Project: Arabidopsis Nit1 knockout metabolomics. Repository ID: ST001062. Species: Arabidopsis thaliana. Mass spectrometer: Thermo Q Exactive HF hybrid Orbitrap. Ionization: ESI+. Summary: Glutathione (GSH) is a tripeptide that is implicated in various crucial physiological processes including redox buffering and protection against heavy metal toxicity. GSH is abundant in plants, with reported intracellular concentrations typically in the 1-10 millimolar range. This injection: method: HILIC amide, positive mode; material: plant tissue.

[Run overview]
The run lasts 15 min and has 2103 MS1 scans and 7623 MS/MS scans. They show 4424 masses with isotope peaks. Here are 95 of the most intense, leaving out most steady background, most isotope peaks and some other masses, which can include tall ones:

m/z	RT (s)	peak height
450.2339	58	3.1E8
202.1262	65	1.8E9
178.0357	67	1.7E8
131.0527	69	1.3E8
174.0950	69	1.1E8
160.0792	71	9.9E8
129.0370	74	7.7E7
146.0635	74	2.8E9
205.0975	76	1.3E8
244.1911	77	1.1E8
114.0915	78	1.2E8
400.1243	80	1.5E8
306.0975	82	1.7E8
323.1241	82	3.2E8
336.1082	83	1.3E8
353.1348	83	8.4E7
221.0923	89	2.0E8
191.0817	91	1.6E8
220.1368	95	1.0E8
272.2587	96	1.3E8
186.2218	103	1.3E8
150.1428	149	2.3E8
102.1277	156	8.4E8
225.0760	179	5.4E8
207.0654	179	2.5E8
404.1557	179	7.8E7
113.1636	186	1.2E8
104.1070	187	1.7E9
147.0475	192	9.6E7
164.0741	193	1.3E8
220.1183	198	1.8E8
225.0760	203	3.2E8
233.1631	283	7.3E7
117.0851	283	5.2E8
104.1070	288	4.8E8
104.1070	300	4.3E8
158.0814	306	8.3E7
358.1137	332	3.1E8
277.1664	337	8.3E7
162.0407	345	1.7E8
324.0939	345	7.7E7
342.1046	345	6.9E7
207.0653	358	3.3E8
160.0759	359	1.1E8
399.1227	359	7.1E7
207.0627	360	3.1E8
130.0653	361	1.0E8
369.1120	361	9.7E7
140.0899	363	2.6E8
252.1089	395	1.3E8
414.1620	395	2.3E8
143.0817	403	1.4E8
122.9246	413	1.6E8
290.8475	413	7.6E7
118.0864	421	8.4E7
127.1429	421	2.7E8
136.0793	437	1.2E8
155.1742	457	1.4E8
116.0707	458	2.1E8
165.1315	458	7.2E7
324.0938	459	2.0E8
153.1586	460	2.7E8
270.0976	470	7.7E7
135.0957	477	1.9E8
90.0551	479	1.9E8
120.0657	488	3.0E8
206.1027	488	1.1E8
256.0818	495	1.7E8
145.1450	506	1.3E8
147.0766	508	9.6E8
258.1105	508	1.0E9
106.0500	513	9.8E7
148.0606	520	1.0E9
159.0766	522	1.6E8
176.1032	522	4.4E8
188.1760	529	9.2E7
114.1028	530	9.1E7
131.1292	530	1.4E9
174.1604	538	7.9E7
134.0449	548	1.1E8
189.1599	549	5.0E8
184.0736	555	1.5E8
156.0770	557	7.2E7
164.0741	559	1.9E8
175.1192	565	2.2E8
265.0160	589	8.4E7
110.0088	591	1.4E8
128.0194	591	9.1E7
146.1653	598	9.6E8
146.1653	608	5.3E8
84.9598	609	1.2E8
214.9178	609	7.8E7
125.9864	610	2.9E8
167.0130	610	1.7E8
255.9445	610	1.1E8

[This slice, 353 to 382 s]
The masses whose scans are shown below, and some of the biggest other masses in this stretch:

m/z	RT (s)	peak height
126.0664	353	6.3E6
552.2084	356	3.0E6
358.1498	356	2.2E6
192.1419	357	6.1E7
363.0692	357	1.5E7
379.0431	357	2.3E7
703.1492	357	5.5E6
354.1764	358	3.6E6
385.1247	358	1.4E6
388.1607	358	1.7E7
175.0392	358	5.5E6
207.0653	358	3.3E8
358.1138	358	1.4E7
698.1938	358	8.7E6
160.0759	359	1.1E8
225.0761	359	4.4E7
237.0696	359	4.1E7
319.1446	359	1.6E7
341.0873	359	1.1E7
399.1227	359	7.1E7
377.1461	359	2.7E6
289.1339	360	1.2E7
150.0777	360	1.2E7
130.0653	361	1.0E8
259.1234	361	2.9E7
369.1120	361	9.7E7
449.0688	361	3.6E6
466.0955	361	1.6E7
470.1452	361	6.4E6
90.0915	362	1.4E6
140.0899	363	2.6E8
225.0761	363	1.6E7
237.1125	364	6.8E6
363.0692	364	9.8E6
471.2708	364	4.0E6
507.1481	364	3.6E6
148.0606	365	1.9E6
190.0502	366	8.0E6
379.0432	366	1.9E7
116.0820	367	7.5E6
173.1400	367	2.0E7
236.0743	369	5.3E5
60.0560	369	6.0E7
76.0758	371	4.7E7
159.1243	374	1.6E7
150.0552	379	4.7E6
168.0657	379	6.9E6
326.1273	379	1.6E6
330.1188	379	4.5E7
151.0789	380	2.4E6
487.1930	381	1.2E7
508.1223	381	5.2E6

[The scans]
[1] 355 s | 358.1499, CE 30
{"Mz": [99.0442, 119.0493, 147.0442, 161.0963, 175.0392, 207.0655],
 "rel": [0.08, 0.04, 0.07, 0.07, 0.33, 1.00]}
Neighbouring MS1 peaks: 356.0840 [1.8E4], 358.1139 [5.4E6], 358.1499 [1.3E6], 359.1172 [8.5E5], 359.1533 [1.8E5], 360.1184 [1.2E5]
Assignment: Ion C16H24NO8+, likely [M+NH4]+ of C16H20O8; structure open. Confidence 0.98. Likely class: Cinnamic acids and derivatives.
Peak formulas, by exact mass:
207.0655 C11H11O4+
175.0392 C10H7O3+
161.0963 C11H13O+
147.0442 C9H7O2+
119.0493 C8H7O+
99.0442 C5H7O2+

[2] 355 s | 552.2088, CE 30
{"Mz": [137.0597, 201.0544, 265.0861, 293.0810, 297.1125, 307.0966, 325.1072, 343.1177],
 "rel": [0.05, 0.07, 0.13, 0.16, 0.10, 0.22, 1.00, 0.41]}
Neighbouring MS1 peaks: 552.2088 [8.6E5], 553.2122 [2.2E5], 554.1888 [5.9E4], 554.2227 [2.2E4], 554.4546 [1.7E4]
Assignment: Ion C26H34NO12+, likely [M+NH4]+ of C26H30O12; structure open. Confidence 0.99.
Possible structures for C26H30O12 [M+NH4]+ (probability):
0.06 COc1cc(C2Oc3c(OC)cc(C=CC(=O)OC4OC(CO)C(O)C(O)C4O)cc3C2CO)ccc1O (in silico)
0.04 Aegineoside, COc1cc(C2Oc3c(OC)cc(C=CC(=O)O)cc3C2CO)ccc1OC1OC(CO)C(O)C(O)C1O
0.90 something else
Peak formulas, by exact mass:
343.1177 C19H19O6+
325.1072 C19H17O5+
297.1125 C18H17O4+
293.0810 C18H13O4+
265.0861 C17H13O3+
201.0544 C12H9O3+
137.0597 C8H9O2+

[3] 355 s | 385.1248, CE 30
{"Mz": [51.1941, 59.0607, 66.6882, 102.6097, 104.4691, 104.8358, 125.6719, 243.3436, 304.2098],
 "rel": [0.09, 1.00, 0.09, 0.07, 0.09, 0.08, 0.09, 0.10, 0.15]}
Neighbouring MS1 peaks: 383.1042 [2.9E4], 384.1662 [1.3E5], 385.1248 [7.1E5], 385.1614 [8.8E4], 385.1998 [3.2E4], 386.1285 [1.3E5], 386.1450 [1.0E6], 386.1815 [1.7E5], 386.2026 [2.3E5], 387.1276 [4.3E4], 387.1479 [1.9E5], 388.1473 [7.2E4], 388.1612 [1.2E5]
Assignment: Ion C17H23N2O6S+, likely [M+H]+ of C17H22N2O6S; structure open. The selected precursor is its M+2 isotope peak. Confidence 0.89.

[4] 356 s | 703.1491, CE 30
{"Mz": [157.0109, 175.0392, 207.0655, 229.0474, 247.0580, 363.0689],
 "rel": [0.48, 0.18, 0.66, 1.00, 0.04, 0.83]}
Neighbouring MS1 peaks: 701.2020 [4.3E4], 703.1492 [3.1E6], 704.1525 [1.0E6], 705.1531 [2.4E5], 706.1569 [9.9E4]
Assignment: The ion is C30H32NaO18+. Confidence 1.00. Likely class: Cinnamic acids and derivatives.
Peak formulas, by exact mass:
363.0689 C15H16NaO9+
247.0580 C11H12NaO5+
229.0474 C11H10NaO4+
207.0655 C11H11O4+
175.0392 C10H7O3+
157.0109 C4H6NaO5+

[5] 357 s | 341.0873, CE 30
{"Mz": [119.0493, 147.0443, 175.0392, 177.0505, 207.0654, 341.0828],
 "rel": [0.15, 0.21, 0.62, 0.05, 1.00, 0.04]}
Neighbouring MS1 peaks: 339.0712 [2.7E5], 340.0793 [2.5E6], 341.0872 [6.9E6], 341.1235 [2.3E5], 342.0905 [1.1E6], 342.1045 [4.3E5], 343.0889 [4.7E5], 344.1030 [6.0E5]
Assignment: C15H16O9, [M+H]+: Sinapoyl malate or an isomer (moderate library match). COc1cc(C=CC(=O)OC(CC(=O)O)C(=O)O)cc(OC)c1O. Compound class: Phenylpropanoids and polyketides > Cinnamic acids and derivatives.
Peak formulas, by exact mass:
207.0654 C11H11O4+
175.0392 C10H7O3+
147.0443 C9H7O2+
119.0493 C8H7O+

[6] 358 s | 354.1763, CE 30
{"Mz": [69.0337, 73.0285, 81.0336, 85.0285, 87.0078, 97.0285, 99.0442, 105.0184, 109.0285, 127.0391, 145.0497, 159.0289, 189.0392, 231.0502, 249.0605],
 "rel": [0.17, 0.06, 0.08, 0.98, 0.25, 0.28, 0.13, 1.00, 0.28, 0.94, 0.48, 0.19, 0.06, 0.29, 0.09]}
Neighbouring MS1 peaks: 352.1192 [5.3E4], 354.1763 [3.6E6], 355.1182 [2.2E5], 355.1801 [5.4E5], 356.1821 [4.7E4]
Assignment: Ion C14H28NO9+, likely [M+NH4]+ of C14H24O9; structure open. Confidence 1.00. Likely class: Fatty Acyls.
Possible structures for C14H24O9 [M+NH4]+ (probability):
0.07 CC(C)CCOC1OC(COC(=O)CC(=O)O)C(O)C(O)C1O (in silico)
0.05 CCCCCOC1OC(COC(=O)CC(=O)O)C(O)C(O)C1O (in silico)
0.88 something else
Peak formulas, by exact mass:
189.0392 C7H9O6+
159.0289 C6H7O5+
145.0497 C6H9O4+
127.0391 C6H7O3+
109.0285 C6H5O2+
105.0184 C3H5O4+
99.0442 C5H7O2+
97.0285 C5H5O2+
87.0078 C3H3O3+
85.0285 C4H5O2+
81.0336 C5H5O+
73.0285 C3H5O2+
69.0337 C4H5O+

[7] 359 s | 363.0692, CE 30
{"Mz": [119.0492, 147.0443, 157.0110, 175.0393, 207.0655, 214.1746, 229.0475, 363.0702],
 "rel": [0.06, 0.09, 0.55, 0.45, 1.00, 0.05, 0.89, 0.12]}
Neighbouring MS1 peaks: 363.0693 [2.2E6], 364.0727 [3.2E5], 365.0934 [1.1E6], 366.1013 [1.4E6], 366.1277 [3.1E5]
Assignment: Likely Sinapoyl malate, COc1cc(C=CC(=O)OC(CC(=O)O)C(=O)O)cc(OC)c1O (C15H16O9, [M+Na]+). Confidence 0.83. Likely class: Cinnamic acids and derivatives.
Possible structures for C15H16O9 [M+Na]+ (probability):
0.83 Sinapoyl malate, COc1cc(C=CC(=O)OC(CC(=O)O)C(=O)O)cc(OC)c1O
0.17 something else
Peak formulas, by exact mass:
363.0702 C15H16NaO9+ precursor
229.0475 C11H10NaO4+
207.0655 C11H11O4+ from *C(=O)C=Cc1cc(OC)c(O)c(OC)c1
175.0393 C10H7O3+
157.0110 C4H6NaO5+
147.0443 C9H7O2+ coumaroyl acylium
119.0492 C8H7O+

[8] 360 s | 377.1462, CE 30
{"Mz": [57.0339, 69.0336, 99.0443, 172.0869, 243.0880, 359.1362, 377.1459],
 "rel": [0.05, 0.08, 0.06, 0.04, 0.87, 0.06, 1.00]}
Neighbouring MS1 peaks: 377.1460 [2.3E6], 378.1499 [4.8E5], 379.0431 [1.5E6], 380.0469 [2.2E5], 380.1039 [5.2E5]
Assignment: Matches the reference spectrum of Riboflavin. Formula C17H20N4O6, ion [M+H]+, structure Cc1cc2nc3c(O)nc(=O)nc-3n(CC(O)C(O)C(O)CO)c2cc1C. Belongs to Organoheterocyclic compounds / Pteridines and derivatives.
Peak formulas, by exact mass:
377.1459 C17H21N4O6+ precursor
359.1362 C17H19N4O5+ (H2O lost)
243.0880 C12H11N4O2+ from *n1c2nc(=O)nc(O)c-2nc2cc(C)c(C)cc21
172.0869 C10H10N3+
99.0443 C5H7O2+
69.0336 C4H5O+
57.0339 C3H5O+

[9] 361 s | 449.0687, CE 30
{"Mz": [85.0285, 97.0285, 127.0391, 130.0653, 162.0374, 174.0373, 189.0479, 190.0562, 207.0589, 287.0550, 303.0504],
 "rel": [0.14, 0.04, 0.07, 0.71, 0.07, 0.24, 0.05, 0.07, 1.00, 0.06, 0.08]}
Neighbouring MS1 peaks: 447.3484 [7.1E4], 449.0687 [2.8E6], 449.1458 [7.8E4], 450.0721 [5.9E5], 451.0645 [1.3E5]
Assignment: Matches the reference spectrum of Indolylmethyl glucosinolate. Formula C16H20N2O9S2, ion [M+H]+, structure O=S(=O)(O)ON=C(Cc1c[nH]c2ccccc12)SC1OC(CO)C(O)C(O)C1O. Compound class: Organic oxygen compounds / Organooxygen compounds.
Peak formulas, by exact mass:
207.0589 C10H11N2OS+
189.0479 C10H9N2S+
174.0373 C10H8NS+
162.0374 C9H8NS+
130.0653 C9H8N+ indolylmethyl (quinolinium)
127.0391 C6H7O3+
97.0285 C5H5O2+
85.0285 C4H5O2+

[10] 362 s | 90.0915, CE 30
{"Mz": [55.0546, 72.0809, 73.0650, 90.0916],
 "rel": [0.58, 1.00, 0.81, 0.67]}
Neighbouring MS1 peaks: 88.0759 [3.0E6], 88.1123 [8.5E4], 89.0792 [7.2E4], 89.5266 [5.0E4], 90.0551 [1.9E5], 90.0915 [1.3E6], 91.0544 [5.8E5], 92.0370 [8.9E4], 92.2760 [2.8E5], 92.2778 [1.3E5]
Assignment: The ion is C4H12NO+. Confidence 1.00.
Possible structures for C4H11NO [M+H]+ (probability):
0.12 4-Amino-1-butanol, NCCCCO
0.88 something else
Peak formulas, by exact mass:
90.0916 C4H12NO+ precursor
73.0650 C4H9O+ (NH3 lost)
72.0809 C4H10N+ (H2O lost)
55.0546 C4H7+ (H2O + NH3 lost)

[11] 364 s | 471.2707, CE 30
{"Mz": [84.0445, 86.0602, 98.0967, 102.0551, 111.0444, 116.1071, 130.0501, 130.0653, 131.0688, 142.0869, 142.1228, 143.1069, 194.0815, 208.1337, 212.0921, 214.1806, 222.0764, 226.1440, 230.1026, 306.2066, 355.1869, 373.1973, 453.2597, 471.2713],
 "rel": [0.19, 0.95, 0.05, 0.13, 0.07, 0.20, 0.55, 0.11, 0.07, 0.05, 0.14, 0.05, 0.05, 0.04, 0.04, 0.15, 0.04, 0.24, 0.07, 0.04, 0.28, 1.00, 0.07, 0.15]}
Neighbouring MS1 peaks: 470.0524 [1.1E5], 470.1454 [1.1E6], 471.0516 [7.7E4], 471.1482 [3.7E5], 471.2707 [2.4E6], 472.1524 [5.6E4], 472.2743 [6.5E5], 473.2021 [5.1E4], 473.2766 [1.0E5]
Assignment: Ion C23H39N2O8+, likely [M+H]+ of C23H38N2O8; structure open. Confidence 0.80. Likely class: Carboxylic acids and derivatives.
Peak formulas, by exact mass:
471.2713 C23H39N2O8+ precursor
453.2597 C23H37N2O7+ (H2O lost)
373.1973 C17H29N2O7+ (C6H10O lost)
355.1869 C17H27N2O6+
306.2066 C18H28NO3+
230.1026 C10H16NO5+
226.1440 C12H20NO3+
222.0764 C11H12NO4+
214.1806 C12H24NO2+
212.0921 C10H14NO4+
208.1337 C12H18NO2+
194.0815 C10H12NO3+
143.1069 C8H15O2+
142.1228 C8H16NO+
142.0869 C7H12NO2+
130.0653 C9H8N+
130.0501 C5H8NO3+
116.1071 C6H14NO+
111.0444 C6H7O2+
102.0551 C4H8NO2+
98.0967 C6H12N+
86.0602 C4H8NO+
84.0445 C4H6NO+

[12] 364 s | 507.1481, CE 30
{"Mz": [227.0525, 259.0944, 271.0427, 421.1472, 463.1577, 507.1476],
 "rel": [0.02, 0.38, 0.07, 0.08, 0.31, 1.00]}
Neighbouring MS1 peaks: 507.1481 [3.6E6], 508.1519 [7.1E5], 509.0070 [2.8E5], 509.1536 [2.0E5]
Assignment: Ion C22H28NaO12+, likely [M+Na]+ of C22H28O12; structure open. Confidence 0.99.
Peak formulas, by exact mass:
507.1476 C22H28NaO12+ precursor
463.1577 C21H28NaO10+ (CO2 lost)
421.1472 C19H26NaO9+ (C3H2O3 lost)
271.0427 C9H12NaO8+
259.0944 C13H16NaO4+
227.0525 C8H12NaO6+

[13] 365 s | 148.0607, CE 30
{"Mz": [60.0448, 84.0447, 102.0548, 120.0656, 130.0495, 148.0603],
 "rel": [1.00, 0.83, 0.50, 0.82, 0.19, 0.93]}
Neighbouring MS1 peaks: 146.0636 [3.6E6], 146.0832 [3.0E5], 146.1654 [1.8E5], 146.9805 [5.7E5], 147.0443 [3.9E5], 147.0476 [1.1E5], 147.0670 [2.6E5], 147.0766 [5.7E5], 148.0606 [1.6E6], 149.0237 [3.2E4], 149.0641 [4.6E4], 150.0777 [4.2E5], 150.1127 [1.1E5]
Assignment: Ion C5H10NO4+, likely [M+H]+ of C5H9NO4; structure open. Confidence 0.85.
Peak formulas, by exact mass:
148.0603 C5H10NO4+ precursor
130.0495 C5H8NO3+ (H2O lost)
120.0656 C4H10NO3+ (CO lost)
102.0548 C4H8NO2+ (CH2O2 lost)
84.0447 C4H6NO+ (CH2O2 + H2O lost)
60.0448 C2H6NO+ (C3H4O3 lost)

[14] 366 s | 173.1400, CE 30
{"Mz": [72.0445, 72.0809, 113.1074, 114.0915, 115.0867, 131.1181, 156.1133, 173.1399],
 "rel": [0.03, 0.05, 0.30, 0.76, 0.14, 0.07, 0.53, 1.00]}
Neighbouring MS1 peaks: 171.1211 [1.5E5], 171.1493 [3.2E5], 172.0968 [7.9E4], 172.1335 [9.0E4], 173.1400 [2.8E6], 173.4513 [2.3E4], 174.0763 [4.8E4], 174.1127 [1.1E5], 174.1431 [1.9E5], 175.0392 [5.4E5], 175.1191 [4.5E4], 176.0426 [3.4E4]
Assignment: Putatively Acetylagmatine (C7H16N4O, [M+H]+): CC(=O)NCCCCN=C(N)N.
Peak formulas, by exact mass:
173.1399 C7H17N4O+ precursor
156.1133 C7H14N3O+ (NH3 lost)
131.1181 C6H15N2O+ (CH2N2 lost)
115.0867 C5H11N2O+ (C2H6N2 lost)
114.0915 C6H12NO+ from *CCCCNC(C)=O
113.1074 C6H13N2+ (CH4N2O lost)

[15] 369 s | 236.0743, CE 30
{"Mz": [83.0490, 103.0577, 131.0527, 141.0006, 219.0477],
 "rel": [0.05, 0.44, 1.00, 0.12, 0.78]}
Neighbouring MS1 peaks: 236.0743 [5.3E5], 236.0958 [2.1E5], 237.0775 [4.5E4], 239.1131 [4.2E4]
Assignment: The ion is C12H14NO2S+. Confidence 0.92.
Peak formulas, by exact mass:
219.0477 C12H11O2S+ (NH3 lost)
141.0006 C6H5O2S+ (C6H9N lost)
131.0527 C6H11OS+
83.0490 C5H7O+

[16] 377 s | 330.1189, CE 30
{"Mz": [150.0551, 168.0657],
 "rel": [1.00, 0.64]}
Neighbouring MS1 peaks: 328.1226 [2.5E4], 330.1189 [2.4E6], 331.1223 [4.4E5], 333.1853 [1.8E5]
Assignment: Ion C14H20NO8+, likely [M+H]+ of C14H19NO8; structure open. Confidence 0.96.
Peak formulas, by exact mass:
168.0657 C8H10NO3+
150.0551 C8H8NO2+

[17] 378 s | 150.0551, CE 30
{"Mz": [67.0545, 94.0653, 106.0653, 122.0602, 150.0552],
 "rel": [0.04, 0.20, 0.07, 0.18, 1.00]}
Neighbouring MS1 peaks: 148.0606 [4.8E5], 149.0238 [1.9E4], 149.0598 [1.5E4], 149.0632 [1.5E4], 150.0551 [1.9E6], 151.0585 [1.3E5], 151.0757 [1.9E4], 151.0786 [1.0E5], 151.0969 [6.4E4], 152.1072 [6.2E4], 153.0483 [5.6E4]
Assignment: Comes out with scan 16, which has this ion among its fragments, so it may be a piece broken off in the ion source. From this scan alone: The ion is C8H8NO2+. Confidence 1.00. Likely class: Pyridines and derivatives.
Peak formulas, by exact mass:
150.0552 C8H8NO2+ precursor
122.0602 C7H8NO+ (CO lost)
106.0653 C7H8N+ (CO2 lost)
94.0653 C6H8N+ (C2O2 lost)
67.0545 C5H7+ (C3HNO2 lost)

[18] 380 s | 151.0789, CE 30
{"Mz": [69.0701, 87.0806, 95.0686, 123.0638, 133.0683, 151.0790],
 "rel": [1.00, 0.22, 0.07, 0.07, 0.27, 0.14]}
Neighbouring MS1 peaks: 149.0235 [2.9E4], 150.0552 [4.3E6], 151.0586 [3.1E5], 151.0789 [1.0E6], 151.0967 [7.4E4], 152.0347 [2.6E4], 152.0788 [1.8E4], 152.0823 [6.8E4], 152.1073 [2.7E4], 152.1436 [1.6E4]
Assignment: The ion is C6H15O2S+. Confidence 1.00.
Peak formulas, by exact mass:
151.0790 C6H15O2S+ precursor
133.0683 C6H13OS+ (H2O lost)
87.0806 C5H11O+ (CH4OS lost)
69.0701 C5H9+

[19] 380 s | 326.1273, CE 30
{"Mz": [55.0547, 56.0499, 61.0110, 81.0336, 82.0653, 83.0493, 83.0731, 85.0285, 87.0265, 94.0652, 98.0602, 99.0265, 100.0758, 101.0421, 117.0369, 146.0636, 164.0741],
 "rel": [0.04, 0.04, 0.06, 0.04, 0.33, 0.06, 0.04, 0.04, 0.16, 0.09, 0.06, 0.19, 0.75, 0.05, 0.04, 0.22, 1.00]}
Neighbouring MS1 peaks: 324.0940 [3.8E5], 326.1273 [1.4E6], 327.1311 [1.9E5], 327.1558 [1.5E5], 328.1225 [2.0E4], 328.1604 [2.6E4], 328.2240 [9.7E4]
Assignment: Ion C12H24NO7S+, likely [M+H]+ of C12H23NO7S; structure open. Confidence 0.98. Likely class: Organooxygen compounds.
Peak formulas, by exact mass:
164.0741 C6H14NO2S+
146.0636 C6H12NOS+
117.0369 C5H9OS+
101.0421 C5H9S+
100.0758 C5H10NO+
99.0265 C5H7S+
98.0602 C5H8NO+
94.0652 C6H8N+
87.0265 C4H7S+
85.0285 C4H5O2+
83.0493 C5H7O+
82.0653 C5H8N+
81.0336 C5H5O+
61.0110 C2H5S+
56.0499 C3H6N+
55.0547 C4H7+

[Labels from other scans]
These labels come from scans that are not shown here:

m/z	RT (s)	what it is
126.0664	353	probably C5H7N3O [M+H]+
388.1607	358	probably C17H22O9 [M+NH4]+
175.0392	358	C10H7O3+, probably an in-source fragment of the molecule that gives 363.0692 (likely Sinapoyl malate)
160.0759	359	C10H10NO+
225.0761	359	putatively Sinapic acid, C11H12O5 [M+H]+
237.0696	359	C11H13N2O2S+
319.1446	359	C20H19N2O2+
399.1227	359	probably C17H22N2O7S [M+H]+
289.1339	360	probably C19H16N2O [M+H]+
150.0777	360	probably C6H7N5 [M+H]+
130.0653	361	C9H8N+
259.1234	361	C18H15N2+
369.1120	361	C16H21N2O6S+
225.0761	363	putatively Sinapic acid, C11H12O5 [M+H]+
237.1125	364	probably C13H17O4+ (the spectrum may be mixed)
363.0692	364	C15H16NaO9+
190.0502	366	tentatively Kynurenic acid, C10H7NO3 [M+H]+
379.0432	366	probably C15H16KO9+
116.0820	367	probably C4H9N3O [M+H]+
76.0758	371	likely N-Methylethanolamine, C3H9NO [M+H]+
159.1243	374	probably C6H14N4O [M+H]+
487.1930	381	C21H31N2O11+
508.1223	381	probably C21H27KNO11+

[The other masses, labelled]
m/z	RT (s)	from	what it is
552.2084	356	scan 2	probably C26H30O12 [M+NH4]+
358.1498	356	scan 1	probably C16H20O8 [M+NH4]+
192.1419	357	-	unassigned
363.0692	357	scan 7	likely Sinapoyl malate, C15H16O9 [M+Na]+
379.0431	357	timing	probably [M+K]+ of the molecule that gives 363.0692 (likely Sinapoyl malate)
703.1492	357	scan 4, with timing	probably [2M+Na]+ of the molecule that gives 363.0692 (likely Sinapoyl malate)
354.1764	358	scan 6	probably C14H24O9 [M+NH4]+
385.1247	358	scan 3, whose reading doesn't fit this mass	unassigned
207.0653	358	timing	probably [M+H-H2O]+ of the molecule that gives 225.0761 (putatively Sinapic acid)
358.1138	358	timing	probably [M+NH4]+ of the molecule that gives 363.0692 (likely Sinapoyl malate)
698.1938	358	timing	probably [2M+NH4]+ of the molecule that gives 363.0692 (likely Sinapoyl malate)
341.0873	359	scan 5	tentatively Sinapoyl malate or an isomer, C15H16O9 [M+H]+
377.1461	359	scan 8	putatively Riboflavin, C17H20N4O6 [M+H]+
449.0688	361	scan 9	putatively Indolylmethyl glucosinolate, C16H20N2O9S2 [M+H]+
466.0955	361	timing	probably [M+NH4]+ of the molecule that gives 449.0688 (putatively Indolylmethyl glucosinolate)
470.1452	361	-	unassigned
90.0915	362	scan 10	C4H12NO+
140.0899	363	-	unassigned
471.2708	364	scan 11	probably C23H38N2O8 [M+H]+
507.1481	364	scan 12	probably C22H28O12 [M+Na]+
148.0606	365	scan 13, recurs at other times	probably C5H9NO4 [M+H]+ (perhaps background, or a peak's tail)
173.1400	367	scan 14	putatively Acetylagmatine, C7H16N4O [M+H]+
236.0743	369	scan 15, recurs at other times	C12H14NO2S+ (perhaps background, or a peak's tail)
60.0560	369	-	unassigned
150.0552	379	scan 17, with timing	C8H8NO2+, probably an in-source fragment of the molecule that gives 330.1188 (C14H19NO8)
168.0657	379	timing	probably an in-source fragment of the molecule that gives 330.1188 (C14H19NO8)
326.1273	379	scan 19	probably C12H23NO7S [M+H]+
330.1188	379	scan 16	probably C14H19NO8 [M+H]+
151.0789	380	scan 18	C6H15O2S+

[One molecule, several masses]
- At 357 s, 6 masses probably come from one molecule, likely Sinapoyl malate (C15H16O9): 363.0692 [M+Na]+, 358.1138 [M+NH4]+, 379.0431 [M+K]+, 703.1492 [2M+Na]+, 698.1938 [2M+NH4]+ and 175.0392 fragment.
- At 359 s, 2 masses probably come from one molecule, putatively Sinapic acid (C11H12O5): 225.0761 [M+H]+ and 207.0653 [M+H-H2O]+.
- At 361 s, 2 masses probably come from one molecule, putatively Indolylmethyl glucosinolate (C16H20N2O9S2): 449.0688 [M+H]+ and 466.0955 [M+NH4]+.
- At 379 s, 3 masses probably come from one molecule, C14H19NO8: 330.1188 [M+H]+, 150.0552 fragment and 168.0657 fragment.